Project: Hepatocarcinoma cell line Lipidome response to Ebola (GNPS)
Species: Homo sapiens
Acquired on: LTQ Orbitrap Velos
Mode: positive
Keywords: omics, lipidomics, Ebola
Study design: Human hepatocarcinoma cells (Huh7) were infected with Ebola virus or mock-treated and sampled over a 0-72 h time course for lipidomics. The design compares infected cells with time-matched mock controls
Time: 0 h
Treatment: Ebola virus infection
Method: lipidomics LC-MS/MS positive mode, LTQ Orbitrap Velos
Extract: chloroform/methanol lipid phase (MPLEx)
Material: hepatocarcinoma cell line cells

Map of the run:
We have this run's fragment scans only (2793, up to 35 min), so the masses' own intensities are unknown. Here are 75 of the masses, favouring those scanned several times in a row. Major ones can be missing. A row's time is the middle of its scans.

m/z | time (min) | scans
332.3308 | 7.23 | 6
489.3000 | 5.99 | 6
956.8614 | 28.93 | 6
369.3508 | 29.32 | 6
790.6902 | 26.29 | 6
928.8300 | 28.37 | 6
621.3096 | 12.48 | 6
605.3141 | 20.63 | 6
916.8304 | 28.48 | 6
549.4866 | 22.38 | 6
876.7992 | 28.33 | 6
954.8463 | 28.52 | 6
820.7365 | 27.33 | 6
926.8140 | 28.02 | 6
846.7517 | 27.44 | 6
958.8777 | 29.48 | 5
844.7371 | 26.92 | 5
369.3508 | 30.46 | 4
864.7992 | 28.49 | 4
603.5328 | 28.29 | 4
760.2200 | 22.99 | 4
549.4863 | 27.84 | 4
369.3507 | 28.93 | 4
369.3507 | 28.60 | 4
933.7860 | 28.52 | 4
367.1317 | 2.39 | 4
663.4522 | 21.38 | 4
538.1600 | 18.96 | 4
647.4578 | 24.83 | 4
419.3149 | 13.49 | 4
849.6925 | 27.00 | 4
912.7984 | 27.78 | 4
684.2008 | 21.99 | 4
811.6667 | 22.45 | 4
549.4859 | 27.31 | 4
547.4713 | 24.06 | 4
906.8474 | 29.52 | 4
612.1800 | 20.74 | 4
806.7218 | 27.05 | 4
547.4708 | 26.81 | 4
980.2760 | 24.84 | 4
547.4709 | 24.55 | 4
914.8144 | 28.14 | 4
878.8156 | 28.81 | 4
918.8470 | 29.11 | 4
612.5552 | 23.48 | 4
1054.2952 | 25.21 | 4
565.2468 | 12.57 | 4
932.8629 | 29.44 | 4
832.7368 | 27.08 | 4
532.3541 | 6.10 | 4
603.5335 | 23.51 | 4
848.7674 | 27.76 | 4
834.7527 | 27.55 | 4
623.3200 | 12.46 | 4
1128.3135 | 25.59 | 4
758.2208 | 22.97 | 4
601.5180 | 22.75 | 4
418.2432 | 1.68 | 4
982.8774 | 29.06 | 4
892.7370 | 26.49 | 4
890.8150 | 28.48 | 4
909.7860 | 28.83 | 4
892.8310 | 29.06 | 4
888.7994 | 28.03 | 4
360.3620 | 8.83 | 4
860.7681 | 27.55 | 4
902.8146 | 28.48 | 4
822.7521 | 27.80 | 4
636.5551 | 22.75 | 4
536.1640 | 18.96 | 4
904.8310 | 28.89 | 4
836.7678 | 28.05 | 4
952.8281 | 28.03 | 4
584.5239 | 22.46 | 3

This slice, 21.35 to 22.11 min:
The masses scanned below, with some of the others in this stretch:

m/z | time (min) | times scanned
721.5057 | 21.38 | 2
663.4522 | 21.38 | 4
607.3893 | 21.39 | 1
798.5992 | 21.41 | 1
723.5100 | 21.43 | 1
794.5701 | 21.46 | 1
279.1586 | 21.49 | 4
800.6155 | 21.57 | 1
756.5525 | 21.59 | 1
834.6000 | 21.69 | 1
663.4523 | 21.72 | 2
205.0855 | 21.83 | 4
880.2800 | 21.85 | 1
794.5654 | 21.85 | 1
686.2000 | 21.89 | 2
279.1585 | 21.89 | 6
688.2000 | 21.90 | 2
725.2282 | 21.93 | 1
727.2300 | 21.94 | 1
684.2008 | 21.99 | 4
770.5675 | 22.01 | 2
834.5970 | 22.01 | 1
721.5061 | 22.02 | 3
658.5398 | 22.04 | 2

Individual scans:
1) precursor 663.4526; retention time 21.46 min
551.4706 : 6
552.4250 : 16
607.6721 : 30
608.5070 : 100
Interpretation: The ion is C42H64O4P+. This scan alone may not settle the call. Much of the strong signal is not assigned to this ion.

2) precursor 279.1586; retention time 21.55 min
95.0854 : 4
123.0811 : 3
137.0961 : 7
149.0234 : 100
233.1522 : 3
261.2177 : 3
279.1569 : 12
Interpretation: Tentatively Dibutyl phthalate, CCCCOC(=O)c1ccccc1C(=O)OCCCC or a related isomer (C16H22O4, [M+H]+). Likely class: Benzene and substituted derivatives.
Peak assignments:
- 279.1569 = C16H23O4+ (precursor)
- 149.0234 = C8H5O3+
- 137.0961 = C9H13O+
- 95.0854 = C7H11+

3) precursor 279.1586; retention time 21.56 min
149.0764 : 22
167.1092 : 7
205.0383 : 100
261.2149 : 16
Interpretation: The ion is C16H23O4+. This scan alone may not settle the call. Much of the strong signal is not assigned to this ion.

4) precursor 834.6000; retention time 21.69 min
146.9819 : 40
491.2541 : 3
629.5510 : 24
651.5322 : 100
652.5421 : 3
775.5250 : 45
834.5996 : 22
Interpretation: Best ion formula, uncertain: C46H86NNaO8P+.
Peak assignments:
- 834.5996 = C46H86NNaO8P+ (precursor)
- 775.5250 = C43H77NaO8P+ (loss of C3H9N)
- 629.5510 = C41H73O4+
- 146.9819 = C2H5NaO4P+

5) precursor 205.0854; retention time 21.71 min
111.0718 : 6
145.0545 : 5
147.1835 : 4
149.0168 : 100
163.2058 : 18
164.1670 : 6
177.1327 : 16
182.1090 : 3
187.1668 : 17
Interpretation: Best ion formula, uncertain: C12H13O3+. This scan alone may not settle the call. Much of the strong signal is not assigned to this ion.

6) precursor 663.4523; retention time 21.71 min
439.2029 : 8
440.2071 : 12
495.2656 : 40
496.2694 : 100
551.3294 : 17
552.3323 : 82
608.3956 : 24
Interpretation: Likely Tris(2,4-di-tert-butylphenyl)phosphate, CC(C)(C)c1ccc(OP(=O)(Oc2ccc(C(C)(C)C)cc2C(C)(C)C)Oc2ccc(C(C)(C)C)cc2C(C)(C)C)c(C(C)(C)C)c1 (C42H63O4P, [M+H]+).

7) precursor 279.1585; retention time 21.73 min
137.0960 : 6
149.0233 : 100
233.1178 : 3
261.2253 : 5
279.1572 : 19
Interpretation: Tentatively Dibutyl phthalate, CCCCOC(=O)c1ccccc1C(=O)OCCCC or a related isomer (C16H22O4, [M+H]+).
Peak assignments:
- 279.1572 = C16H23O4+ (precursor)
- 149.0233 = C8H5O3+
- 137.0960 = C9H13O+

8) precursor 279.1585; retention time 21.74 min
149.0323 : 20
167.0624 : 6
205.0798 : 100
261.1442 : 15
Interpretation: Best ion formula, uncertain: C16H23O4+. Much of the strong signal is not assigned to this ion.

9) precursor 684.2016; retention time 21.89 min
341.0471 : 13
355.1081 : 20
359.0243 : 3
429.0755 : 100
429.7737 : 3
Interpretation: Reads as siloxane background ion. This scan alone may not settle the call.

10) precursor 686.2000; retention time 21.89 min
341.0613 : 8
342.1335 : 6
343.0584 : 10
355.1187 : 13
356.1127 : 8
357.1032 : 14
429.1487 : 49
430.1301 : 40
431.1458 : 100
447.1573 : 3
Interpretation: Reads as siloxane background ion. This scan alone may not settle the call.

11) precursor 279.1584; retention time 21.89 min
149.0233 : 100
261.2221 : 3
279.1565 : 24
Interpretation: Tentatively Dibutyl phthalate, CCCCOC(=O)c1ccccc1C(=O)OCCCC or a related isomer (C16H22O4, [M+H]+).
Peak assignments:
- 279.1565 = C16H23O4+ (precursor)
- 149.0233 = C8H5O3+

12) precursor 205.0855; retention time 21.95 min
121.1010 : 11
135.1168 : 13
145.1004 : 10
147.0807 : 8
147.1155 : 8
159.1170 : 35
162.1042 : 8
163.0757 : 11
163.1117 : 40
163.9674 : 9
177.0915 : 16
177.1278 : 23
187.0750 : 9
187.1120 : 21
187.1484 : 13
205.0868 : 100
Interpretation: Best ion formula, uncertain: C12H13O3+. This scan alone may not settle the call.

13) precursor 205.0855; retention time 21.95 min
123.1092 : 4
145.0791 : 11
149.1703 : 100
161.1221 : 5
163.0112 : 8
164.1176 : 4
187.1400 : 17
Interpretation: Best ion formula, uncertain: C12H13O3+. This scan alone may not settle the call. Much of the strong signal is not assigned to this ion.

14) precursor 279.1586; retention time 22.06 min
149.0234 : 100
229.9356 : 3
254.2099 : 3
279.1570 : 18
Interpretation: C16H23O4+; most likely C16H22O4 as [M+H]+. No structure assigned. Likely class: Benzene and substituted derivatives.
Chance of each structure for C16H22O4 [M+H]+:
- Dibutyl phthalate, CCCCOC(=O)c1ccccc1C(=O)OCCCC, p=29%
- Diisobutyl phthalate, CC(C)COC(=O)c1ccccc1C(=O)OCC(C)C, p=8%
- Octyl hydrogen phthalate, CCCCCCCCOC(=O)c1ccccc1C(=O)O, p=7%
- MEHP, CCCCC(CC)COC(=O)c1ccccc1C(=O)O, p=6%
- something else, p=50%
Peak assignments:
- 279.1570 = C16H23O4+ (precursor)
- 149.0234 = C8H5O3+

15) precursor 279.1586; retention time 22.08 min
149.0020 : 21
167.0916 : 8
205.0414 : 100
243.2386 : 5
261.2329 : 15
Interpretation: The ion is C16H23O4+. This scan alone may not settle the call. Much of the strong signal is not assigned to this ion.

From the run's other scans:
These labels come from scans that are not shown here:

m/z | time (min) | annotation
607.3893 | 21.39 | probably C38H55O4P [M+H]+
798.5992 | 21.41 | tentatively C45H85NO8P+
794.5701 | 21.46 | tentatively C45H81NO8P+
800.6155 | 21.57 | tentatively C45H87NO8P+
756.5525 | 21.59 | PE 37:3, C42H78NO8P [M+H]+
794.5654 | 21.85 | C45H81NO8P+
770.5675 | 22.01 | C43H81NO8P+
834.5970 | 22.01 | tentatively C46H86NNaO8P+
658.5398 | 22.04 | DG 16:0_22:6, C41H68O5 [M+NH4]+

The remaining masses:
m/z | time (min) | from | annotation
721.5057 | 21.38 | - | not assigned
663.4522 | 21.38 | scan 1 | probably C42H64O4P+ (the spectrum may be mixed)
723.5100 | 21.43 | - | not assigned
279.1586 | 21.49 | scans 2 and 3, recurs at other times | tentatively Dibutyl phthalate or an isomer, C16H22O4 [M+H]+, usually a lab contaminant (perhaps background, or a peak's tail)
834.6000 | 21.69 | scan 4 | tentatively C46H86NNaO8P+
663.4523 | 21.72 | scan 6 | likely Tris(2,4-di-tert-butylphenyl)phosphate, C42H63O4P [M+H]+, usually a lab contaminant
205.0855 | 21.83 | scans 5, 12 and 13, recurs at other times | tentatively C12H13O3+ (the spectrum may be mixed) (perhaps background, or a peak's tail)
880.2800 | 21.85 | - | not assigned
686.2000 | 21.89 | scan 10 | probably a siloxane background ion
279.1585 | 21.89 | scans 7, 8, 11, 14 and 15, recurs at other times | tentatively Dibutyl phthalate or an isomer, C16H22O4 [M+H]+, usually a lab contaminant (perhaps background, or a peak's tail)
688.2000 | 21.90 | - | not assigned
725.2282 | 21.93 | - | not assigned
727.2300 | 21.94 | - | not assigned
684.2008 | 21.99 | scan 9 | probably a siloxane background ion
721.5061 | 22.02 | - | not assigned